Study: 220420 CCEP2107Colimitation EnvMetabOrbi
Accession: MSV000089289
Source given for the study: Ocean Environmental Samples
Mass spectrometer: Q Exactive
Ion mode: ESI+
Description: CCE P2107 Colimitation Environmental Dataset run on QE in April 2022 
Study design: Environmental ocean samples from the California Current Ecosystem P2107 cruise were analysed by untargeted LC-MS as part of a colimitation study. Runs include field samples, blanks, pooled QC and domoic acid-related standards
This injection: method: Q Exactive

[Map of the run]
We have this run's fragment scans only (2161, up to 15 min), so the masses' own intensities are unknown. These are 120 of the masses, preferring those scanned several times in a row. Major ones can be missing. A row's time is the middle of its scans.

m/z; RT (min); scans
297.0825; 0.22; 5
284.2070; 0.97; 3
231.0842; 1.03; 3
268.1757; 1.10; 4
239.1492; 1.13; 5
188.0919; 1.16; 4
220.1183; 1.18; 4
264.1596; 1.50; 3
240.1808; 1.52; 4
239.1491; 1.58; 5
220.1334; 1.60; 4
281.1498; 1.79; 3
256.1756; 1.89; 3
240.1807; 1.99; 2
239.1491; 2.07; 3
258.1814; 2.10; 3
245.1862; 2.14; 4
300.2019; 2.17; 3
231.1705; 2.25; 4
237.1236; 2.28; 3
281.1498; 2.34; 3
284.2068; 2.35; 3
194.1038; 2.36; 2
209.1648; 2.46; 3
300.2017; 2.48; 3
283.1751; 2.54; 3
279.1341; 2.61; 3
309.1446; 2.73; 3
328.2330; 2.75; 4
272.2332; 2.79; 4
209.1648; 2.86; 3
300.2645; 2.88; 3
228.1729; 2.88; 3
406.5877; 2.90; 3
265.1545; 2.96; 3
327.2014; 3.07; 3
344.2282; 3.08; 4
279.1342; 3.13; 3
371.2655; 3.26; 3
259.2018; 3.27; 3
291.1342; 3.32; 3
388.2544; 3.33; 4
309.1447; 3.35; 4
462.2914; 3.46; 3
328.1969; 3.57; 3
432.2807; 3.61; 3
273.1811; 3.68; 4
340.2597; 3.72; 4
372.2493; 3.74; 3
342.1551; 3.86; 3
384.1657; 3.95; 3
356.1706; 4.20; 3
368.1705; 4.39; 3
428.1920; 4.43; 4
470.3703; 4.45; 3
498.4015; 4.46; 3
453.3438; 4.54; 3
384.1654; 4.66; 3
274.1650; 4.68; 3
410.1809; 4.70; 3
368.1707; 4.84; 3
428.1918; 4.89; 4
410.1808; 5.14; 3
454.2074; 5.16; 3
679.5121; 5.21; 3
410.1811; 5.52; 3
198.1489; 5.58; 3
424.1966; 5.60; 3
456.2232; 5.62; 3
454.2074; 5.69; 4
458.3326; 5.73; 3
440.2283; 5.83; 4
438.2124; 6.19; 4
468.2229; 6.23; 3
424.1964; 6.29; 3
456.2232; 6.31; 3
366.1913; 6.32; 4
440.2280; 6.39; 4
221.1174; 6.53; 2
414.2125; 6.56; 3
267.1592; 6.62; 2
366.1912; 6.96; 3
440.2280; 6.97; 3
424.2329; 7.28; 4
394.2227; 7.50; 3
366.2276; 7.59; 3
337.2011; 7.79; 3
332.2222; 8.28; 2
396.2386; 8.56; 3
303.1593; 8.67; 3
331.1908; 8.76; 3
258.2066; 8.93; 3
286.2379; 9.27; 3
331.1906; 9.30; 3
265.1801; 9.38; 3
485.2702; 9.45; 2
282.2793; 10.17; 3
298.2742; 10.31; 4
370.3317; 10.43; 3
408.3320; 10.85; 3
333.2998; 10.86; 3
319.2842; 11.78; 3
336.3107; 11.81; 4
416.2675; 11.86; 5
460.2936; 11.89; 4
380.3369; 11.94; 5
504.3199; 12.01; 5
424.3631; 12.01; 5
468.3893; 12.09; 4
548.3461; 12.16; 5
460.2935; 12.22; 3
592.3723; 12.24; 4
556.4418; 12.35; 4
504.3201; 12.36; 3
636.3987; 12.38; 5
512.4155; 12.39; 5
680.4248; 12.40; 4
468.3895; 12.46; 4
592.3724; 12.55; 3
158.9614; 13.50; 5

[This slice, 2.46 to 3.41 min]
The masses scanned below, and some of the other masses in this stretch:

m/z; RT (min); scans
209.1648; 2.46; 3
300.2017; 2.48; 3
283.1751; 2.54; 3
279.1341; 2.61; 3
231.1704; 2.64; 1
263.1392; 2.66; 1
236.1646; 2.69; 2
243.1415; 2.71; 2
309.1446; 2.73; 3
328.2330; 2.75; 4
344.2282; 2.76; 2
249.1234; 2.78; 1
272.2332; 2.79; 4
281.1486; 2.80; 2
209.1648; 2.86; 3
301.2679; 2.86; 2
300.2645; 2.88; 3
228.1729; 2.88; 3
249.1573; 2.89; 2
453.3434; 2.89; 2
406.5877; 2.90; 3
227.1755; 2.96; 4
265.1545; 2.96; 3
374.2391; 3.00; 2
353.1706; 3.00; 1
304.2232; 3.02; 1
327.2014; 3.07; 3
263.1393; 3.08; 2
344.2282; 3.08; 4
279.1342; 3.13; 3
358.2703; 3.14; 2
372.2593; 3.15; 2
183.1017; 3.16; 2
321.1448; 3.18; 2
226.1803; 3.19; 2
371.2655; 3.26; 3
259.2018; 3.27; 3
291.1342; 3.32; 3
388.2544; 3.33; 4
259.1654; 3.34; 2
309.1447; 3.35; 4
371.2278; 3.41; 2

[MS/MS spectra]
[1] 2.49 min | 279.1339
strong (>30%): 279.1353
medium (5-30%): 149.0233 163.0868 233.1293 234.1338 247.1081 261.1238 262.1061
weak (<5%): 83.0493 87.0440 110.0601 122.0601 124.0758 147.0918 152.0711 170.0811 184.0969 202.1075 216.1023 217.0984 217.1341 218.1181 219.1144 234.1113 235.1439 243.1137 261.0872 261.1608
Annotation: Composition C14H19N2O4+; not identified further.
Peak formulas, by exact mass:
m/z 83.0493 C5H7O+
m/z 87.0440 C4H7O2+
m/z 110.0601 C6H8NO+
m/z 122.0601 C7H8NO+
m/z 124.0758 C7H10NO+
m/z 147.0918 C9H11N2+
m/z 149.0233 C8H5O3+
m/z 152.0711 C8H10NO2+
m/z 163.0868 C9H11N2O+
m/z 170.0811 C8H12NO3+
m/z 184.0969 C9H14NO3+
m/z 202.1075 C9H16NO4+
m/z 216.1023 C13H14NO2+
m/z 217.1341 C13H17N2O+
m/z 218.1181 C13H16NO2+
m/z 233.1293 C13H17N2O2+
m/z 235.1439 C13H19N2O2+
m/z 243.1137 C14H15N2O2+
m/z 247.1081 C13H15N2O3+
m/z 261.1238 C14H17N2O3+
m/z 279.1353 C14H19N2O4+ precursor

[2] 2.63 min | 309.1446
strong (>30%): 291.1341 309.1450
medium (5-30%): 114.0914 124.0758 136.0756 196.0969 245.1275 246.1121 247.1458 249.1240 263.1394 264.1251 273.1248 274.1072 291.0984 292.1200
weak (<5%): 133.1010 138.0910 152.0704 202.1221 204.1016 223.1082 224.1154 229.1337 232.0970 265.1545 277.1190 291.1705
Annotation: Composition C15H21N2O5+; not identified further.
Peak formulas, by exact mass:
m/z 114.0914 C6H12NO+
m/z 124.0758 C7H10NO+
m/z 133.1010 C10H13+
m/z 136.0756 C8H10NO+
m/z 138.0910 C8H12NO+
m/z 152.0704 C8H10NO2+
m/z 196.0969 C10H14NO3+
m/z 202.1221 C13H16NO+
m/z 204.1016 C12H14NO2+
m/z 223.1082 C11H15N2O3+
m/z 229.1337 C14H17N2O+
m/z 232.0970 C13H14NO3+
m/z 246.1121 C14H16NO3+
m/z 249.1240 C13H17N2O3+
m/z 263.1394 C14H19N2O3+
m/z 265.1545 C14H21N2O3+
m/z 274.1072 C15H16NO4+
m/z 277.1190 C14H17N2O4+
m/z 291.1341 C15H19N2O4+
m/z 309.1450 C15H21N2O5+ precursor

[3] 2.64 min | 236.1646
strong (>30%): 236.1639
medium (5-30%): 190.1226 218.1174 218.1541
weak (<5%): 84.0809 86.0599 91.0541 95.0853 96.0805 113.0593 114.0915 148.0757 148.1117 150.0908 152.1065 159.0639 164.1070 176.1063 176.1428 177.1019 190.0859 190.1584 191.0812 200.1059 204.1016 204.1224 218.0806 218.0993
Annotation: Composition C14H22NO2+; not identified further.
Peak formulas, by exact mass:
m/z 84.0809 C5H10N+
m/z 86.0599 C4H8NO+
m/z 91.0541 C7H7+
m/z 95.0853 C7H11+
m/z 96.0805 C6H10N+
m/z 113.0593 C6H9O2+
m/z 114.0915 C6H12NO+
m/z 148.0757 C9H10NO+
m/z 148.1117 C10H14N+
m/z 150.0908 C9H12NO+
m/z 152.1065 C9H14NO+
m/z 164.1070 C10H14NO+
m/z 176.1063 C11H14NO+
m/z 176.1428 C12H18N+
m/z 190.1226 C12H16NO+
m/z 190.1584 C13H20N+
m/z 218.1541 C14H20NO+
m/z 236.1639 C14H22NO2+ precursor

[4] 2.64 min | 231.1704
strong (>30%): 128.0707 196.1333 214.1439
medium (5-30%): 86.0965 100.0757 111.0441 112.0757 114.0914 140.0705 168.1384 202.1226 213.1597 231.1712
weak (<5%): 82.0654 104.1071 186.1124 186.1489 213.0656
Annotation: Composition C11H23N2O3+; not identified further. Likely class: Fatty Acyls.
Peak formulas, by exact mass:
m/z 86.0965 C5H12N+
m/z 100.0757 C5H10NO+
m/z 104.1071 C5H14NO+
m/z 111.0441 C6H7O2+
m/z 112.0757 C6H10NO+
m/z 114.0914 C6H12NO+
m/z 128.0707 C6H10NO2+
m/z 168.1384 C10H18NO+
m/z 186.1489 C10H20NO2+
m/z 196.1333 C11H18NO2+
m/z 213.1597 C11H21N2O2+
m/z 214.1439 C11H20NO3+
m/z 231.1712 C11H23N2O3+ precursor

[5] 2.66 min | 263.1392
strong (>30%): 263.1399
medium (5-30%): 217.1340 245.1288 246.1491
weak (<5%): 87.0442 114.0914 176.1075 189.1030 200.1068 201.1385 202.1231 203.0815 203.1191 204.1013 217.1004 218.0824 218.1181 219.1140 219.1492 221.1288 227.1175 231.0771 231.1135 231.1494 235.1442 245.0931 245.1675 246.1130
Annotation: Composition C14H19N2O3+; not identified further.
Peak formulas, by exact mass:
m/z 87.0442 C4H7O2+
m/z 114.0914 C6H12NO+
m/z 176.1075 C11H14NO+
m/z 189.1030 C11H13N2O+
m/z 200.1068 C13H14NO+
m/z 201.1385 C13H17N2+
m/z 202.1231 C13H16NO+
m/z 203.0815 C11H11N2O2+
m/z 203.1191 C12H15N2O+
m/z 204.1013 C12H14NO2+
m/z 217.1340 C13H17N2O+
m/z 218.1181 C13H16NO2+
m/z 219.1140 C12H15N2O2+
m/z 219.1492 C13H19N2O+
m/z 221.1288 C12H17N2O2+
m/z 227.1175 C14H15N2O+
m/z 231.1135 C13H15N2O2+
m/z 235.1442 C13H19N2O2+
m/z 245.1288 C14H17N2O2+
m/z 246.1130 C14H16NO3+
m/z 263.1399 C14H19N2O3+ precursor

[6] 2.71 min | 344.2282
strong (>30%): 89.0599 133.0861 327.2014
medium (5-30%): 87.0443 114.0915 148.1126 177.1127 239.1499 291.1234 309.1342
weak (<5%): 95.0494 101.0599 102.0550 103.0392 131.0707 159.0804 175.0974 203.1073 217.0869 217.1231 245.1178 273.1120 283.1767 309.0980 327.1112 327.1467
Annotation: Composition C14H34NO8+; not identified further.
Peak formulas, by exact mass:
m/z 87.0443 C4H7O2+
m/z 89.0599 C4H9O2+
m/z 133.0861 C6H13O3+
m/z 177.1127 C8H17O4+
m/z 239.1499 C10H23O6+
m/z 327.2014 C14H31O8+

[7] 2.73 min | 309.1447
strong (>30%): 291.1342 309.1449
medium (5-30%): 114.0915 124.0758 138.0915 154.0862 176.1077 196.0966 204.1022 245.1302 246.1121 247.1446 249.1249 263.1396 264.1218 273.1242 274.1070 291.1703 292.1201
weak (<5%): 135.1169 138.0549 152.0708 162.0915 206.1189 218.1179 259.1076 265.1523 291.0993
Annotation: Composition C15H21N2O5+; not identified further.
Peak formulas, by exact mass:
m/z 114.0915 C6H12NO+
m/z 124.0758 C7H10NO+
m/z 135.1169 C10H15+
m/z 138.0549 C7H8NO2+
m/z 138.0915 C8H12NO+
m/z 152.0708 C8H10NO2+
m/z 154.0862 C8H12NO2+
m/z 162.0915 C10H12NO+
m/z 176.1077 C11H14NO+
m/z 196.0966 C10H14NO3+
m/z 204.1022 C12H14NO2+
m/z 218.1179 C13H16NO2+
m/z 246.1121 C14H16NO3+
m/z 247.1446 C14H19N2O2+
m/z 259.1076 C14H15N2O3+
m/z 263.1396 C14H19N2O3+
m/z 273.1242 C15H17N2O3+
m/z 274.1070 C15H16NO4+
m/z 291.1342 C15H19N2O4+
m/z 309.1449 C15H21N2O5+ precursor

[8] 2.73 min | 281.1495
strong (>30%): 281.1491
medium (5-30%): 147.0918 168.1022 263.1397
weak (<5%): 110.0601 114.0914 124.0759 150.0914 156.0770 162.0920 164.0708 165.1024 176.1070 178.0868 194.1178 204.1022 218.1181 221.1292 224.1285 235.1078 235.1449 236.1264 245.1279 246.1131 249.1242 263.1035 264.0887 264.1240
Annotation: Composition C14H21N2O4+; not identified further.
Peak formulas, by exact mass:
m/z 110.0601 C6H8NO+
m/z 114.0914 C6H12NO+
m/z 124.0759 C7H10NO+
m/z 147.0918 C9H11N2+
m/z 150.0914 C9H12NO+
m/z 162.0920 C10H12NO+
m/z 164.0708 C9H10NO2+
m/z 165.1024 C9H13N2O+
m/z 168.1022 C9H14NO2+
m/z 176.1070 C11H14NO+
m/z 178.0868 C10H12NO2+
m/z 194.1178 C11H16NO2+
m/z 204.1022 C12H14NO2+
m/z 218.1181 C13H16NO2+
m/z 221.1292 C12H17N2O2+
m/z 224.1285 C12H18NO3+
m/z 235.1078 C12H15N2O3+
m/z 235.1449 C13H19N2O2+
m/z 245.1279 C14H17N2O2+
m/z 246.1131 C14H16NO3+
m/z 249.1242 C13H17N2O3+
m/z 263.1397 C14H19N2O3+
m/z 264.1240 C14H18NO4+
m/z 281.1491 C14H21N2O4+ precursor

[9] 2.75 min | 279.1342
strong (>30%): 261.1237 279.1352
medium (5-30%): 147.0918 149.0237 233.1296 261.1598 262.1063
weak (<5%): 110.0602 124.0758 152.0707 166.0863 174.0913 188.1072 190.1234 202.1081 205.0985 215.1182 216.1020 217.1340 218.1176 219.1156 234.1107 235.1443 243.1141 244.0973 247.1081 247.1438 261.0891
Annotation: C14H19N2O4+; most likely C14H18N2O4 as [M+H]+. No structure assigned.
Peak formulas, by exact mass:
m/z 110.0602 C6H8NO+
m/z 124.0758 C7H10NO+
m/z 147.0918 C9H11N2+
m/z 149.0237 C8H5O3+
m/z 152.0707 C8H10NO2+
m/z 166.0863 C9H12NO2+
m/z 174.0913 C11H12NO+
m/z 188.1072 C12H14NO+
m/z 190.1234 C12H16NO+
m/z 202.1081 C9H16NO4+
m/z 215.1182 C13H15N2O+
m/z 216.1020 C13H14NO2+
m/z 217.1340 C13H17N2O+
m/z 218.1176 C13H16NO2+
m/z 233.1296 C13H17N2O2+
m/z 235.1443 C13H19N2O2+
m/z 244.0973 C14H14NO3+
m/z 247.1081 C13H15N2O3+
m/z 261.1237 C14H17N2O3+
m/z 279.1352 C14H19N2O4+ precursor

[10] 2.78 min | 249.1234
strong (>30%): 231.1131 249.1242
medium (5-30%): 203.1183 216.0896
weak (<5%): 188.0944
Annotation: C13H17N2O3+; most likely C13H16N2O3 as [M+H]+. No structure assigned.
Possible structures for C13H16N2O3 [M+H]+ (probability):
7% CC1=C(N2CC2)C(=O)C(CCO)=C(N2CC2)C1=O
7% Cc1c(CO)c2c(n1C)C(=O)C=C(N(C)C)C2=O
86% none of these
Peak formulas, by exact mass:
m/z 203.1183 C12H15N2O+
m/z 231.1131 C13H15N2O2+
m/z 249.1242 C13H17N2O3+ precursor

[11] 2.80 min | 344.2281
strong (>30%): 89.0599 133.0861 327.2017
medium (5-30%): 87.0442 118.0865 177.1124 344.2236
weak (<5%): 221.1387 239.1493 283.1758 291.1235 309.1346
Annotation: Composition C14H34NO8+; not identified further.
Peak formulas, by exact mass:
m/z 87.0442 C4H7O2+
m/z 89.0599 C4H9O2+
m/z 133.0861 C6H13O3+
m/z 177.1124 C8H17O4+
m/z 283.1758 C12H27O7+
m/z 327.2017 C14H31O8+

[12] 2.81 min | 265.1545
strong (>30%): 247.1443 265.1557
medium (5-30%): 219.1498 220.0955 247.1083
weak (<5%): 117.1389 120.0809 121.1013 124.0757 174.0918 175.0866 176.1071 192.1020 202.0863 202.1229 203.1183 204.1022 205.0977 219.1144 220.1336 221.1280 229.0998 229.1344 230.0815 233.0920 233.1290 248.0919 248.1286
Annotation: Composition C14H21N2O3+; not identified further.
Peak formulas, by exact mass:
m/z 117.1389 C6H17N2+
m/z 120.0809 C8H10N+
m/z 121.1013 C9H13+
m/z 124.0757 C7H10NO+
m/z 174.0918 C11H12NO+
m/z 175.0866 C10H11N2O+
m/z 176.1071 C11H14NO+
m/z 192.1020 C11H14NO2+
m/z 202.0863 C12H12NO2+
m/z 202.1229 C13H16NO+
m/z 203.1183 C12H15N2O+
m/z 204.1022 C12H14NO2+
m/z 205.0977 C11H13N2O2+
m/z 219.1498 C13H19N2O+
m/z 220.1336 C13H18NO2+
m/z 221.1280 C12H17N2O2+
m/z 229.1344 C14H17N2O+
m/z 233.1290 C13H17N2O2+
m/z 247.1443 C14H19N2O2+
m/z 248.1286 C14H18NO3+
m/z 265.1557 C14H21N2O3+ precursor

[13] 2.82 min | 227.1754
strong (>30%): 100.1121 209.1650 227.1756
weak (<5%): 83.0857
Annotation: Composition C12H23N2O2+; not identified further.
Peak formulas, by exact mass:
m/z 100.1121 C6H14N+
m/z 209.1650 C12H21N2O+
m/z 227.1756 C12H23N2O2+ precursor

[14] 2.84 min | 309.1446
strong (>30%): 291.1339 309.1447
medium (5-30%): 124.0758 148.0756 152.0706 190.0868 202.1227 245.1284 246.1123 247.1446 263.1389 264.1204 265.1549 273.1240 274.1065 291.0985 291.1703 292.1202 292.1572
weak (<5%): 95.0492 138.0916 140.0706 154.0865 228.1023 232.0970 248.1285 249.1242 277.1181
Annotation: Composition C15H21N2O5+; not identified further.
Peak formulas, by exact mass:
m/z 95.0492 C6H7O+
m/z 124.0758 C7H10NO+
m/z 138.0916 C8H12NO+
m/z 140.0706 C7H10NO2+
m/z 148.0756 C9H10NO+
m/z 152.0706 C8H10NO2+
m/z 154.0865 C8H12NO2+
m/z 190.0868 C11H12NO2+
m/z 202.1227 C13H16NO+
m/z 228.1023 C14H14NO2+
m/z 232.0970 C13H14NO3+
m/z 245.1284 C14H17N2O2+
m/z 246.1123 C14H16NO3+
m/z 247.1446 C14H19N2O2+
m/z 248.1285 C14H18NO3+
m/z 249.1242 C13H17N2O3+
m/z 263.1389 C14H19N2O3+
m/z 265.1549 C14H21N2O3+
m/z 273.1240 C15H17N2O3+
m/z 277.1181 C14H17N2O4+
m/z 291.1339 C15H19N2O4+
m/z 309.1447 C15H21N2O5+ precursor

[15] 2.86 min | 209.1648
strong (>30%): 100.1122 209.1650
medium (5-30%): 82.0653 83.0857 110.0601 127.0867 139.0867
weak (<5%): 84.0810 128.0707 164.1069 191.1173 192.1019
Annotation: Composition C12H21N2O+; not identified further.
Peak formulas, by exact mass:
m/z 82.0653 C5H8N+
m/z 83.0857 C6H11+
m/z 84.0810 C5H10N+
m/z 100.1122 C6H14N+
m/z 110.0601 C6H8NO+
m/z 127.0867 C6H11N2O+
m/z 139.0867 C7H11N2O+
m/z 209.1650 C12H21N2O+ precursor

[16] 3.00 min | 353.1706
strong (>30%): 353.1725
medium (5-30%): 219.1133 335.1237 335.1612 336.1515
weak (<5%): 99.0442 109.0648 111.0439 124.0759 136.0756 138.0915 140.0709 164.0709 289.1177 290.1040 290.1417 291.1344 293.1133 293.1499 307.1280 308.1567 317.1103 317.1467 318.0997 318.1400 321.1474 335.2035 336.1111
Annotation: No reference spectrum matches. Formula: undetermined. Precursor loses H2O to 335.1612. By mass alone: 140.0709 C7H10NO2+, 138.0915 C8H12NO+, 136.0756 C8H10NO+, 124.0759 C7H10NO+, 111.0439 C6H7O2+, 109.0648 C7H9O+, 99.0442 C5H7O2+.

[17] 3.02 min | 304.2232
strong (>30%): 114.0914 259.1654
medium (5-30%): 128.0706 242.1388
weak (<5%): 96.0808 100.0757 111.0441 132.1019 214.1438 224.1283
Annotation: Best ion formula, uncertain: C14H30N3O4+.
Peak formulas, by exact mass:
m/z 114.0914 C6H12NO+
m/z 128.0706 C6H10NO2+
m/z 214.1438 C11H20NO3+
m/z 259.1654 C12H23N2O4+

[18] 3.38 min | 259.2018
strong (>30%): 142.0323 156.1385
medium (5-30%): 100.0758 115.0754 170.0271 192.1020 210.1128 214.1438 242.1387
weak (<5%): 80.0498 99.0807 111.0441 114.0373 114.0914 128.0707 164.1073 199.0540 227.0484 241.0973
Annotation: C13H27N2O3+; most likely C13H26N2O3 as [M+H]+. No structure assigned. A better scan would help confirm this.
Peak formulas, by exact mass:
m/z 100.0758 C5H10NO+
m/z 115.0754 C6H11O2+
m/z 156.1385 C9H18NO+
m/z 214.1438 C11H20NO3+

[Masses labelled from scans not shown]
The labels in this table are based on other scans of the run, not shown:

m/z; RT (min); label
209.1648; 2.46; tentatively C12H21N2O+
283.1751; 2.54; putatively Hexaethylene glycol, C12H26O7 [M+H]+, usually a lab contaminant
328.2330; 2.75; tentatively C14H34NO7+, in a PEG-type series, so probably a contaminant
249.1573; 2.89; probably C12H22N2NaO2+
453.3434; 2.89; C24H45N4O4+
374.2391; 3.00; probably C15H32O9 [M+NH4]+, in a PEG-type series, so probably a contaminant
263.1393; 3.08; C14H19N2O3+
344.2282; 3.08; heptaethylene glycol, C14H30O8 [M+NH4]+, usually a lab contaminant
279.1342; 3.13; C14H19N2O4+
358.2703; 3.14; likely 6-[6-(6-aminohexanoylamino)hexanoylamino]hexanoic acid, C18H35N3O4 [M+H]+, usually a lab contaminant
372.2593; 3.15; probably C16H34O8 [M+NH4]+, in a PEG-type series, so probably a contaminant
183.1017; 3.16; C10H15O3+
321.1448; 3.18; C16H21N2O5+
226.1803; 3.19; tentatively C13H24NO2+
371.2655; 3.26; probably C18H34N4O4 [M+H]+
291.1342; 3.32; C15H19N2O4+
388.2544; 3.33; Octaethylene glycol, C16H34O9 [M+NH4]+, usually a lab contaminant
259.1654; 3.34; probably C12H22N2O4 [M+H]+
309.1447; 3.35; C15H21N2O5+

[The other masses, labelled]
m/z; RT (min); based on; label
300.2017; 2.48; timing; probably [M+NH4]+ of the molecule that gives 283.1751 (putatively Hexaethylene glycol), usually a lab contaminant
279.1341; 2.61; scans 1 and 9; probably C14H18N2O4 [M+H]+
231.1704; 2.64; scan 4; C11H23N2O3+
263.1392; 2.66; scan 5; C14H19N2O3+
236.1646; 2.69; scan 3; C14H22NO2+
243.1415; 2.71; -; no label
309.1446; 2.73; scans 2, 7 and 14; C15H21N2O5+
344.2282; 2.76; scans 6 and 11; C14H34NO8+
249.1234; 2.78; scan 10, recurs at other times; probably C13H16N2O3 [M+H]+ (perhaps background, or a peak's tail)
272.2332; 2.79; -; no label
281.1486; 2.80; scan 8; C14H21N2O4+
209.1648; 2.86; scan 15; C12H21N2O+
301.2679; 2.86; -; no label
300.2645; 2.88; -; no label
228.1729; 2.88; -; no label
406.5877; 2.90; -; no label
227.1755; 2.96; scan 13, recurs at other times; C12H23N2O2+ (perhaps background, or a peak's tail)
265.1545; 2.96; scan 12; C14H21N2O3+
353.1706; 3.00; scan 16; no label
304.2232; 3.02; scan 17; tentatively C14H30N3O4+
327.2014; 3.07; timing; probably [M+H]+ of the molecule that gives 344.2282 (heptaethylene glycol), usually a lab contaminant
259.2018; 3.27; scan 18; probably C13H26N2O3 [M+H]+
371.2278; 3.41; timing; probably [M+H]+ of the molecule that gives 388.2544 (Octaethylene glycol), usually a lab contaminant

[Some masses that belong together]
- At 2.54 min, 2 masses probably come from one molecule, putatively Hexaethylene glycol (C12H26O7), usually a lab contaminant: 283.1751 [M+H]+ and 300.2017 [M+NH4]+.
- At 3.08 min, 2 masses probably come from one molecule, heptaethylene glycol (C14H30O8), usually a lab contaminant: 344.2282 [M+NH4]+ and 327.2014 [M+H]+.
- At 3.33 min, 2 masses probably come from one molecule, Octaethylene glycol (C16H34O9), usually a lab contaminant: 388.2544 [M+NH4]+ and 371.2278 [M+H]+.